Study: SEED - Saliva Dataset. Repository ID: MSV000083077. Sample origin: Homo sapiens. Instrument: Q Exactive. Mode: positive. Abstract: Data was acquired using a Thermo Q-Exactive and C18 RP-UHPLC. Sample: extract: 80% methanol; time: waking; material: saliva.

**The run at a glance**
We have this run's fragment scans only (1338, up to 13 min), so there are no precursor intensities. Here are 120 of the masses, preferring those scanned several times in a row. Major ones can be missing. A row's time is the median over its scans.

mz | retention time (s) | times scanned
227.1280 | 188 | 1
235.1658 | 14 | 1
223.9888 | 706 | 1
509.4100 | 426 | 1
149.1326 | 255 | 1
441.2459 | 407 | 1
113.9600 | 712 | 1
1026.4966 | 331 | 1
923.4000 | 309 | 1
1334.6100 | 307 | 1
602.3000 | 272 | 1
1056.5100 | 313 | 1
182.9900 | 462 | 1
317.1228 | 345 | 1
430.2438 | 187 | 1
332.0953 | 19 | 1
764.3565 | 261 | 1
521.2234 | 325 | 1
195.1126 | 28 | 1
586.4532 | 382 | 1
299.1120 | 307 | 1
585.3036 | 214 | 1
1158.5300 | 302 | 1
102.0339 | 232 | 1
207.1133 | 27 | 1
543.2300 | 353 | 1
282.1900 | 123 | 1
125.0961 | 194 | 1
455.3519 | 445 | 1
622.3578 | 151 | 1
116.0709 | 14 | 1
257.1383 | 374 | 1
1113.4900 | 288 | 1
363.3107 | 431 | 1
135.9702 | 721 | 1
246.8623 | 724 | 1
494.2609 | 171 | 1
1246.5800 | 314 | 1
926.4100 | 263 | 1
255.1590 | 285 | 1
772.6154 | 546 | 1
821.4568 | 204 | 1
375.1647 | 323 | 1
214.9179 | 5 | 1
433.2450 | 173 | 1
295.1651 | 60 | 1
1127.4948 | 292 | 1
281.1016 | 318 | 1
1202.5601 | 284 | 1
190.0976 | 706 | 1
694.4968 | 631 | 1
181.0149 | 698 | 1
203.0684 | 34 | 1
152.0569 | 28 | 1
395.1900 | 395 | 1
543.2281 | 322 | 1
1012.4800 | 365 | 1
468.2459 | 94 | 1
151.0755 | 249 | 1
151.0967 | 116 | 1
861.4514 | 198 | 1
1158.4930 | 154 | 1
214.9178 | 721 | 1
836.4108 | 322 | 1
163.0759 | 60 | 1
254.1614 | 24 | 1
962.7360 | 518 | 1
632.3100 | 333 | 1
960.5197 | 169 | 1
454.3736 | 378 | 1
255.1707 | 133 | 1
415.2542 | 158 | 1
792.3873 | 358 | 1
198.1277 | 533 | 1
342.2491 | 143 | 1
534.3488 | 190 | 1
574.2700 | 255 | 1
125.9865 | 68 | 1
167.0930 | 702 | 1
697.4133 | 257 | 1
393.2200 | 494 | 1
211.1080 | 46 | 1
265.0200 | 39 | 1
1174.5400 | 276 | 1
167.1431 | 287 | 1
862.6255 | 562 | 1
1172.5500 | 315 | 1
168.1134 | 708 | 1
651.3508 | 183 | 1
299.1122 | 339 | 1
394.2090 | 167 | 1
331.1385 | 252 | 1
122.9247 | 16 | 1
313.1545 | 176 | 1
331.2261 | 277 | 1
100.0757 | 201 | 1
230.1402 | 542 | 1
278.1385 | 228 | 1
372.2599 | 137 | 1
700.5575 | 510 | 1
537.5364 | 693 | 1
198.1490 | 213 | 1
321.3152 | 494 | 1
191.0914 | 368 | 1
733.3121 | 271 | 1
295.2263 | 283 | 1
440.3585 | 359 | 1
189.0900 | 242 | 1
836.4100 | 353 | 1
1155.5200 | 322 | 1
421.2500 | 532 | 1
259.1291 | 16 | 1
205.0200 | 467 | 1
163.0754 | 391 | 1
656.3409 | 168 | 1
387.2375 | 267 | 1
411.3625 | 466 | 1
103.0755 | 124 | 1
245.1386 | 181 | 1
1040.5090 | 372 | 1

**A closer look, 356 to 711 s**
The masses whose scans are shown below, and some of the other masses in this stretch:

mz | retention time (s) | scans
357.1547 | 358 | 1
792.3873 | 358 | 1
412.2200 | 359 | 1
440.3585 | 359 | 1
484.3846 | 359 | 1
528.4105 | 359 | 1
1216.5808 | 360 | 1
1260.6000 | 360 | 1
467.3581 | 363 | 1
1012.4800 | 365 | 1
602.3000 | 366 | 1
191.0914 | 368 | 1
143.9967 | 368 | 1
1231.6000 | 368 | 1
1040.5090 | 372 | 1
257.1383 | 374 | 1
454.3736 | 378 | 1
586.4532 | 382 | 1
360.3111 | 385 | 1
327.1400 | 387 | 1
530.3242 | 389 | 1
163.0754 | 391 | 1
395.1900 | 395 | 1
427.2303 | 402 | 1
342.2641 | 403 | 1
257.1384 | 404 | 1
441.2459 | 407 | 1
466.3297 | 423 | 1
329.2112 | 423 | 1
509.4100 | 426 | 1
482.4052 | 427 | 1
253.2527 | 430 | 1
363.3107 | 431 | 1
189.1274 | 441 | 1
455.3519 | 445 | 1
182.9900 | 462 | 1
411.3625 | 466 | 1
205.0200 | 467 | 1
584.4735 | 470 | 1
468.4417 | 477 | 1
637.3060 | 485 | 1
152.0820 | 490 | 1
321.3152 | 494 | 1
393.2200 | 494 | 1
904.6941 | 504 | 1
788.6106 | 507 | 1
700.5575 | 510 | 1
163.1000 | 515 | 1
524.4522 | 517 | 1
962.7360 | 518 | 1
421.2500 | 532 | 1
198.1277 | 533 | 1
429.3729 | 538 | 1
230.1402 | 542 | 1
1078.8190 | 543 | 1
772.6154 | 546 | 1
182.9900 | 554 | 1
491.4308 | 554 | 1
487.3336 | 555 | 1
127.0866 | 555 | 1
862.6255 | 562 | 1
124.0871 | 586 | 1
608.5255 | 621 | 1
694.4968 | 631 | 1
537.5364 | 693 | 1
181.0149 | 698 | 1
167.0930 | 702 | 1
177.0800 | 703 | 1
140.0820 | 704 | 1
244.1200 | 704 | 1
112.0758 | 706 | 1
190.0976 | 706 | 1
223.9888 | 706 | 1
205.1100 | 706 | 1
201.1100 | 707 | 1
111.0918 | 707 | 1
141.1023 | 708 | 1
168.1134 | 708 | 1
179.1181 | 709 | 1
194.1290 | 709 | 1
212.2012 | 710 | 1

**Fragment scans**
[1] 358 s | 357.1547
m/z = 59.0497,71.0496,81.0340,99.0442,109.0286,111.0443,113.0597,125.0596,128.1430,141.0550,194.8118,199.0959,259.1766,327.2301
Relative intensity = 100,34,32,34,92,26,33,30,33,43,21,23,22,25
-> Ion formula probably C17H25O8+. Another ion of the same compound would help confirm this. Confidence 0.80.
Annotated peaks:
59.0497: C3H7O+
71.0496: C4H7O+
81.0340: C5H5O+
99.0442: C5H7O2+
109.0286: C6H5O2+
111.0443: C6H7O2+
113.0597: C6H9O2+
125.0596: C7H9O2+
141.0550: C7H9O3+
199.0959: C10H15O4+

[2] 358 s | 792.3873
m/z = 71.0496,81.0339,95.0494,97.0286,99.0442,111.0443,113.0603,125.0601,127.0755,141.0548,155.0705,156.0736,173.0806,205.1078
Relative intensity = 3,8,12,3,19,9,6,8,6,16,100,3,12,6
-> Fragments with one fitting formula: 155.0705 C8H11O3+, 141.0548 C7H9O3+, 127.0755 C7H11O2+, 125.0601 C7H9O2+, 113.0603 C6H9O2+, 111.0443 C6H7O2+, 99.0442 C5H7O2+, 95.0494 C6H7O+, 81.0339 C5H5O+.

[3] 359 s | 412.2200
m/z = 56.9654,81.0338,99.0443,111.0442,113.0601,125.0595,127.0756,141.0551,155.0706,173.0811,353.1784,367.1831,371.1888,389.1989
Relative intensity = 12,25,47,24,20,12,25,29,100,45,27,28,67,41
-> The ion is C17H34NO10+. Confidence 0.94.
Annotated peaks:
81.0338: C5H5O+
99.0443: C5H7O2+
111.0442: C6H7O2+
113.0601: C6H9O2+
125.0595: C7H9O2+
127.0756: C7H11O2+
141.0551: C7H9O3+
155.0706: C8H11O3+
173.0811: C8H13O4+

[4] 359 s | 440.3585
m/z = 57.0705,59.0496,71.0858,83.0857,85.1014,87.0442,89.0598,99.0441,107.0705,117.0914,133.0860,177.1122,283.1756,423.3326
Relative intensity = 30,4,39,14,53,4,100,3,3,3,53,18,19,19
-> Tentatively CCCCCCCCCCOCCOCCOCCOCCOCCOCCO or a related isomer (C22H46O7, [M+NH4]+). Confidence 0.64.
Annotated peaks:
57.0705: C4H9+
71.0858: C5H11+
83.0857: C6H11+
85.1014: C6H13+
87.0442: C4H7O2+
89.0598: C4H9O2+
133.0860: C6H13O3+
177.1122: C8H17O4+
283.1756: C12H27O7+
423.3326: C22H47O7+ (loss of NH3)

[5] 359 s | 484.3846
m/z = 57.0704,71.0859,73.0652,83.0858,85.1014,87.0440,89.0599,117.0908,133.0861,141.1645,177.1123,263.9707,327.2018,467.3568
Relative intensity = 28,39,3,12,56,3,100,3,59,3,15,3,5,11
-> Tentatively CCCCCCCCCCOCCOCCOCCOCCOCCOCCOCCO or a related isomer (C24H50O8, [M+NH4]+). Confidence 0.67.
Annotated peaks:
57.0704: C4H9+
71.0859: C5H11+
83.0858: C6H11+
85.1014: C6H13+
89.0599: C4H9O2+
133.0861: C6H13O3+
177.1123: C8H17O4+
327.2018: C14H31O8+
467.3568: C24H51O8+ (loss of NH3)

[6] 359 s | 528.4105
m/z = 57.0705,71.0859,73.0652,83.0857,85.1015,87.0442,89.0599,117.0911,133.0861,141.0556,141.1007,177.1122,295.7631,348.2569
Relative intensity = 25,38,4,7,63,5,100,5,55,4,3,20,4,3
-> Likely CCCCCCCCCCOCCOCCOCCOCCOCCOCCOCCOCCO or a close isomer (C26H54O9, [M+NH4]+). Confidence 0.71.
Annotated peaks:
57.0705: C4H9+
71.0859: C5H11+
73.0652: C4H9O+
83.0857: C6H11+
85.1015: C6H13+
87.0442: C4H7O2+
89.0599: C4H9O2+
117.0911: C6H13O2+
133.0861: C6H13O3+
177.1122: C8H17O4+

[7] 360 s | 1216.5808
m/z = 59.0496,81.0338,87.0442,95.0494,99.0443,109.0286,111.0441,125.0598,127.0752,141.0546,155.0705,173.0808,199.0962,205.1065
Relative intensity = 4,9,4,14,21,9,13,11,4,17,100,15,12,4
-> Fragments with one fitting formula: 155.0705 C8H11O3+, 141.0546 C7H9O3+, 125.0598 C7H9O2+, 111.0441 C6H7O2+, 109.0286 C6H5O2+, 99.0443 C5H7O2+, 95.0494 C6H7O+, 81.0338 C5H5O+.

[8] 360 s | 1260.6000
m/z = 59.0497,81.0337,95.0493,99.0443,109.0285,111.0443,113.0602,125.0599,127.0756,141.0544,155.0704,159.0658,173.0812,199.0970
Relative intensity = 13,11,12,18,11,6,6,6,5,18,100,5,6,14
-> Fragments with one fitting formula: 155.0704 C8H11O3+, 125.0599 C7H9O2+, 113.0602 C6H9O2+, 111.0443 C6H7O2+, 109.0285 C6H5O2+, 99.0443 C5H7O2+, 95.0493 C6H7O+, 81.0337 C5H5O+, 59.0497 C3H7O+.

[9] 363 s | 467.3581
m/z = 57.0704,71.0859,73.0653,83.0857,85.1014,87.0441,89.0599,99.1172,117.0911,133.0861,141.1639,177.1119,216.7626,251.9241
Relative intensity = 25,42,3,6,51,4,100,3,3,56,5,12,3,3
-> Comes out with scan 5, and the two masses fit one molecule, C24H50O8, as [M+NH4]+ there and [M+H]+ here. Tentatively CCCCCCCCCCOCCOCCOCCOCCOCCOCCOCCO or a related isomer (C24H50O8, [M+H]+). Confidence 0.56.
Annotated peaks:
57.0704: C4H9+
71.0859: C5H11+
83.0857: C6H11+
85.1014: C6H13+
89.0599: C4H9O2+
133.0861: C6H13O3+
141.1639: C10H21+
177.1119: C8H17O4+

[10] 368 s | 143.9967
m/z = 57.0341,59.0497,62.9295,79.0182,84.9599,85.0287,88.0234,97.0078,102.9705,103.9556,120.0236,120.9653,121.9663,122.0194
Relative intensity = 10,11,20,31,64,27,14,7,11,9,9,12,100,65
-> Fragments with one fitting formula: 79.0182 C5H3O+.

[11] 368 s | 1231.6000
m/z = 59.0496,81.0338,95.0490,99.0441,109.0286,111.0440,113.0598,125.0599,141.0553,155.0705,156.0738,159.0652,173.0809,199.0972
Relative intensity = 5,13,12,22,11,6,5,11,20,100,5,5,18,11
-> Fragments with one fitting formula: 155.0705 C8H11O3+, 141.0553 C7H9O3+, 125.0599 C7H9O2+, 113.0598 C6H9O2+, 111.0440 C6H7O2+, 109.0286 C6H5O2+, 99.0441 C5H7O2+, 81.0338 C5H5O+.

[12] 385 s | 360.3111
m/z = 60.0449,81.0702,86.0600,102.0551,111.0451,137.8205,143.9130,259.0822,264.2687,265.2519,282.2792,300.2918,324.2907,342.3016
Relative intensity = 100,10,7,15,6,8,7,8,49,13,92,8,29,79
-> Cer 20:0;O3, C20H41NO4, [M+H]+ (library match). Only the total of carbons and double bonds is known.
Annotated peaks:
60.0449: C2H6NO+
81.0702: C6H9+
86.0600: C4H8NO+
102.0551: C4H8NO2+
264.2687: C18H34N+
265.2519: C18H33O+
282.2792: C18H36NO+ (loss of C2H6O3)
324.2907: C20H38NO2+ (loss of 2 H2O)
342.3016: C20H40NO3+ (loss of H2O)

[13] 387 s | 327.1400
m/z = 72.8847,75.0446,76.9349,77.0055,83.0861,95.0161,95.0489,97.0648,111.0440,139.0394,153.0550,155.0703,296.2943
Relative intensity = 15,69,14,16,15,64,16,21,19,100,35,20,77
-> Fragments with one fitting formula: 155.0703 C8H11O3+, 111.0440 C6H7O2+, 97.0648 C6H9O+, 83.0861 C6H11+, 75.0446 C3H7O2+.

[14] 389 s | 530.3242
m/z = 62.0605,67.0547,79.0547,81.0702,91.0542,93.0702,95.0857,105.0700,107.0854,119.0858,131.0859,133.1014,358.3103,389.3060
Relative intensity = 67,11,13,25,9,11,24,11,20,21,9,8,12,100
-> LPE 22:4, C27H48NO7P, [M+H]+; lysophosphatidylethanolamine by its class-specific fragments. Double-bond position and branching are not determined.
Annotated peaks:
62.0605: C2H8NO+
67.0547: C5H7+
79.0547: C6H7+
81.0702: C6H9+
91.0542: C7H7+
93.0702: C7H9+
95.0857: C7H11+
105.0700: C8H9+
107.0854: C8H11+
119.0858: C9H11+
131.0859: C10H11+
133.1014: C10H13+
358.3103: C24H40NO+
389.3060: C25H41O3+

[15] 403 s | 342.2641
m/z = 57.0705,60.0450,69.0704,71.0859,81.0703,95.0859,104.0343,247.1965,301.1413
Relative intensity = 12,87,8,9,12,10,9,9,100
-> Ion formula probably C19H36NO4+. Confidence 0.74.
Annotated peaks:
57.0705: C4H9+
60.0450: C2H6NO+
69.0704: C5H9+
71.0859: C5H11+
81.0703: C6H9+
95.0859: C7H11+
104.0343: C3H6NO3+

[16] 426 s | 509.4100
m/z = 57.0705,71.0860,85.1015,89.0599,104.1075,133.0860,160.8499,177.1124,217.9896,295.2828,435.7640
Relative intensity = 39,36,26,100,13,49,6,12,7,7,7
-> Fragments with one fitting formula: 133.0860 C6H13O3+, 104.1075 C5H14NO+, 89.0599 C4H9O2+, 85.1015 C6H13+, 71.0860 C5H11+, 57.0705 C4H9+.

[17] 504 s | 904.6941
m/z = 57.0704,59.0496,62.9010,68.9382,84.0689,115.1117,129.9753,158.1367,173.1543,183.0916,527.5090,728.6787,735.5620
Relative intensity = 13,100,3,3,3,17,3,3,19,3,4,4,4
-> Ion formula probably C46H98NO15+. Confidence 0.59.
Annotated peaks:
57.0704: C4H9+
59.0496: C3H7O+
115.1117: C7H15O+
173.1543: C10H21O2+
728.6787: C44H90NO6+

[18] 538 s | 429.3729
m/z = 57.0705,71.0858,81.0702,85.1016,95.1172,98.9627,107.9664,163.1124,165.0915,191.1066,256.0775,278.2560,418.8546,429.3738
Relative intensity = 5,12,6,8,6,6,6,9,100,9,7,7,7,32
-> Ion formula probably C29H49O2+. Confidence 0.86.
Annotated peaks:
57.0705: C4H9+
71.0858: C5H11+
81.0702: C6H9+
85.1016: C6H13+
163.1124: C11H15O+
165.0915: C10H13O2+
191.1066: C12H15O2+
429.3738: C29H49O2+ precursor

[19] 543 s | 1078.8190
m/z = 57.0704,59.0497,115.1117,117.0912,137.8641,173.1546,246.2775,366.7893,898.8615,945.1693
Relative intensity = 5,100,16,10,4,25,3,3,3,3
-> Fragments with one fitting formula: 173.1546 C10H21O2+, 117.0912 C6H13O2+, 115.1117 C7H15O+, 59.0497 C3H7O+.

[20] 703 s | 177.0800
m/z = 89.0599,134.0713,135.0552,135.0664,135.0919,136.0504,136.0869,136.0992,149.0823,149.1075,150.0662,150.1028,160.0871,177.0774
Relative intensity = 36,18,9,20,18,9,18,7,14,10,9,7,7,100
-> Ion C8H9N4O+, likely [M+H]+ of C8H8N4O; structure open.

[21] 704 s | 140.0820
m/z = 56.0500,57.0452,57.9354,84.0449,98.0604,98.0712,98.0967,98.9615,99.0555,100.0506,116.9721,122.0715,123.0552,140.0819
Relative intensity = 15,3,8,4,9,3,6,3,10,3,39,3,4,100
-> Ion C6H10N3O+, likely [M+H]+ of C6H9N3O; structure open.

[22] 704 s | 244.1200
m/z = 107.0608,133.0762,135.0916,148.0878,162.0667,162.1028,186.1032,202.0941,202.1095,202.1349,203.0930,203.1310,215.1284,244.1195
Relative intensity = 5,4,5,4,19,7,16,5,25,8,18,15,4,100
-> Mass differences fit C2H2O to 202.1095. Fragments with one fitting formula: 162.1028 C9H12N3+, 135.0916 C8H11N2+, 133.0762 C8H9N2+, 107.0608 C6H7N2+. Ranked ion formulas (unconfirmed): C12H14N5O+ 0.34.

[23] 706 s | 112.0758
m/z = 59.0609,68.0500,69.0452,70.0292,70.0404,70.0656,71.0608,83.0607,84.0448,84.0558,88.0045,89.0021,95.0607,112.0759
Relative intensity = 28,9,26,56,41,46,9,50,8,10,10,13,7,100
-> Ion C6H10NO+, likely [M+H]+ of C6H9NO; structure open.

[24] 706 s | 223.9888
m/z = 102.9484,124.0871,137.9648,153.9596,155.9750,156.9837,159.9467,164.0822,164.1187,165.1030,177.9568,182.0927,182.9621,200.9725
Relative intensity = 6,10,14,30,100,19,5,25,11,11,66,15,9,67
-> Reads as inorganic or metal-containing ion. Confidence 0.80.

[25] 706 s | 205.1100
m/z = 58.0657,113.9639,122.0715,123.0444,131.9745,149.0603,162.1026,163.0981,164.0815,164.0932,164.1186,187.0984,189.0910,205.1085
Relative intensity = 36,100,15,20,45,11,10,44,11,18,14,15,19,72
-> Mass differences fit H2O to 187.0984. Fragments with one fitting formula: 164.0815 C8H10N3O+, 163.0981 C8H11N4+, 162.1026 C9H12N3+, 122.0715 C6H8N3+, 58.0657 C3H8N+.

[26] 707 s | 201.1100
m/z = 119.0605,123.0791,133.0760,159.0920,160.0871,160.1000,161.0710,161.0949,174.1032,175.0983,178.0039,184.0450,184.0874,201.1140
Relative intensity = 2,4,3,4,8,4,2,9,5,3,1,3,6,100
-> Fragments with one fitting formula: 133.0760 C8H9N2+, 119.0605 C7H7N2+.

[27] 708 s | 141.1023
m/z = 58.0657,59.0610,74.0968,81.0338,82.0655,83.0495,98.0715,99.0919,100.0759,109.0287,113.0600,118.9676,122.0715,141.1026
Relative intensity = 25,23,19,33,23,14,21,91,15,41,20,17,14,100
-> Ion C7H13N2O+, likely [M+H]+ of C7H12N2O; structure open. Confidence 0.87.
Annotated peaks:
58.0657: C3H8N+ (loss of C4H5NO)
59.0610: C2H7N2+ (loss of C5H6O)
74.0968: C4H12N+ (loss of C3HNO)
81.0338: C5H5O+ (loss of C2H8N2)
82.0655: C5H8N+ (loss of C2H5NO)
83.0495: C5H7O+ (loss of C2H6N2)
99.0919: C5H11N2+ (loss of C2H2O)
100.0759: C5H10NO+ (loss of C2H3N)
141.1026: C7H13N2O+ precursor

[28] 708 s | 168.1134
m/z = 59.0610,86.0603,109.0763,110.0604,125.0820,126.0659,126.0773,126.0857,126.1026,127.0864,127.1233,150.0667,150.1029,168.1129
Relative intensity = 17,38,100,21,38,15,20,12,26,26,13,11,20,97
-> Ion C8H14N3O+, likely [M+H]+ of C8H13N3O; structure open. Confidence 0.85.
Annotated peaks:
59.0610: C2H7N2+
86.0603: C4H8NO+ (loss of C4H6N2)
109.0763: C6H9N2+ (loss of C2H5NO)
110.0604: C6H8NO+ (loss of C2H6N2)
126.0659: C5H8N3O+ (loss of C3H6)
126.1026: C6H12N3+ (loss of C2H2O)
127.0864: C6H11N2O+ (loss of C2H3N)
150.1029: C8H12N3+ (loss of H2O)
168.1129: C8H14N3O+ precursor

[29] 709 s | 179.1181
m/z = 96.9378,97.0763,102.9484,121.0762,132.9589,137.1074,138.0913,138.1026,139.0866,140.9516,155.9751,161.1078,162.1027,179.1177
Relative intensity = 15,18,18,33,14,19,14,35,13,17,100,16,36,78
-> Ion formula probably C10H15N2O+. Another ion of the same compound would help confirm this.

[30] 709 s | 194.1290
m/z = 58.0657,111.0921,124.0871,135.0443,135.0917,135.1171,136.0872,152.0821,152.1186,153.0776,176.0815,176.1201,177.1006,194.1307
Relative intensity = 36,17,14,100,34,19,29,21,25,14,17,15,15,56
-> Ion formula probably C10H16N3O+.

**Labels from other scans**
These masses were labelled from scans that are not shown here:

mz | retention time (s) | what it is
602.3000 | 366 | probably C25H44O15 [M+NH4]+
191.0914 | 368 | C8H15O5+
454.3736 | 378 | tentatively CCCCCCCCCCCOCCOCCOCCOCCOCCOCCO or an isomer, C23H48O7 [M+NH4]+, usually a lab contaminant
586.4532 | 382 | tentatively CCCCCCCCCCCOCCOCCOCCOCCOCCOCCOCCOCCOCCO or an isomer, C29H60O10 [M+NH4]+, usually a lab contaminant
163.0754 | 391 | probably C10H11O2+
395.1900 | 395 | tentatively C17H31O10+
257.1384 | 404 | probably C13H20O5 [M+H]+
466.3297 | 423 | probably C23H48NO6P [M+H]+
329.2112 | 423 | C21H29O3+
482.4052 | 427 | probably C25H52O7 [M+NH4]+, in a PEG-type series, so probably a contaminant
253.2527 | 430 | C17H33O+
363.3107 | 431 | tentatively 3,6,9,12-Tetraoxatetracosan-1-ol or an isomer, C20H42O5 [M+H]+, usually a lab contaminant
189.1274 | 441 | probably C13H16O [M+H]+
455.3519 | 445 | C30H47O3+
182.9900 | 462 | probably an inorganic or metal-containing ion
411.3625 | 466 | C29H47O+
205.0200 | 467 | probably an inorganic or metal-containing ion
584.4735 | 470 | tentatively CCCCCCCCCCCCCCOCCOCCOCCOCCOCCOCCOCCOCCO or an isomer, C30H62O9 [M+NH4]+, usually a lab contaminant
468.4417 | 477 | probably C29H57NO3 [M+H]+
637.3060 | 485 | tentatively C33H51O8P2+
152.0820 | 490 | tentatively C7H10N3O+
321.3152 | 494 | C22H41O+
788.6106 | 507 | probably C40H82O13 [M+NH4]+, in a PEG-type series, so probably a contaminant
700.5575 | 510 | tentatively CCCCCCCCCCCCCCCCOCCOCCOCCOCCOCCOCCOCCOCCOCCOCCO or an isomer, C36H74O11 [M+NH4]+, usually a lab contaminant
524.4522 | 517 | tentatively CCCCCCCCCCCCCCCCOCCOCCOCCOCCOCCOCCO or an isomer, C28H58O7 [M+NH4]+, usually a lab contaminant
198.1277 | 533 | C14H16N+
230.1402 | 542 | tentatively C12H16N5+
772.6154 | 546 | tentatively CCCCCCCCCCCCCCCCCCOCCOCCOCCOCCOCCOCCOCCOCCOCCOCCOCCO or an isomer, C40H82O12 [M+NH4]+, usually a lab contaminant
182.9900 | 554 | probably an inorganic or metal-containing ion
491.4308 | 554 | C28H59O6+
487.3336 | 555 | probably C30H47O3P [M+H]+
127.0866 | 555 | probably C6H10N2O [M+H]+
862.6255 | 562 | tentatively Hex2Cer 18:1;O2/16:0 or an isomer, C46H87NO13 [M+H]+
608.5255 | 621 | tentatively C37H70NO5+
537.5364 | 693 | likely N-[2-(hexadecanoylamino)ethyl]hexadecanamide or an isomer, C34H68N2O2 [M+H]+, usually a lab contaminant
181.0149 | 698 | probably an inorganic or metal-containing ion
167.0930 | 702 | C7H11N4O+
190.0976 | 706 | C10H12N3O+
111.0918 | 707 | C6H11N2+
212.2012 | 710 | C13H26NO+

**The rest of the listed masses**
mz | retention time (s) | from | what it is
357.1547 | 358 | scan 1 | tentatively C17H25O8+
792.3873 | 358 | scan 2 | no label
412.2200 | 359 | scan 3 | C17H34NO10+
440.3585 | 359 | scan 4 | tentatively CCCCCCCCCCOCCOCCOCCOCCOCCOCCO or an isomer, C22H46O7 [M+NH4]+, usually a lab contaminant
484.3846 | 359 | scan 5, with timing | probably [M+NH4]+ of the molecule that gives 467.3581 (tentatively CCCCCCCCCCOCCOCCOCCOCCOCCOCCOCCO or an isomer), usually a lab contaminant
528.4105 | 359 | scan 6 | likely CCCCCCCCCCOCCOCCOCCOCCOCCOCCOCCOCCO or an isomer, C26H54O9 [M+NH4]+, usually a lab contaminant
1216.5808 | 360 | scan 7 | no label
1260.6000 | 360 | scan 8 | no label
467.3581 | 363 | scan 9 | tentatively CCCCCCCCCCOCCOCCOCCOCCOCCOCCOCCO or an isomer, C24H50O8 [M+H]+, usually a lab contaminant
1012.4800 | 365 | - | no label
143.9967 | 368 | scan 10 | no label
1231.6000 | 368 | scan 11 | no label
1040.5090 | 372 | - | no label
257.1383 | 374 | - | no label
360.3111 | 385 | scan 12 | putatively Cer 20:0;O3, C20H41NO4 [M+H]+
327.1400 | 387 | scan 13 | no label
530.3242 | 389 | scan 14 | LPE 22:4, C27H48NO7P [M+H]+
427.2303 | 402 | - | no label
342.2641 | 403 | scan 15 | tentatively C19H36NO4+
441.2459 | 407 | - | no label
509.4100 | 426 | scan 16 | no label
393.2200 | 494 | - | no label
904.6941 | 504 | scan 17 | tentatively C46H98NO15+
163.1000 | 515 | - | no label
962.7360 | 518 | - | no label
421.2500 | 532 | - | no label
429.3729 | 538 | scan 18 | tentatively C29H49O2+
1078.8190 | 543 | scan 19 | no label
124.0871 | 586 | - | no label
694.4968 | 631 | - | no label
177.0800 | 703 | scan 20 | probably C8H8N4O [M+H]+
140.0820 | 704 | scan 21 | probably C6H9N3O [M+H]+
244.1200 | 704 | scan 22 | no label
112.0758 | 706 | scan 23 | probably C6H9NO [M+H]+
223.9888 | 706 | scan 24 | probably an inorganic or metal-containing ion
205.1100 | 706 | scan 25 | no label
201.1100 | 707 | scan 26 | no label
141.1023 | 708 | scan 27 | probably C7H12N2O [M+H]+
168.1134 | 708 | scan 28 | probably C8H13N3O [M+H]+
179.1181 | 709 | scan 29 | tentatively C10H15N2O+
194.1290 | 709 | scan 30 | tentatively C10H16N3O+

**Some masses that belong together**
- At 363 s, 2 masses probably come from one molecule, tentatively CCCCCCCCCCOCCOCCOCCOCCOCCOCCOCCO or an isomer (C24H50O8), usually a lab contaminant: 467.3581 [M+H]+ and 484.3846 [M+NH4]+.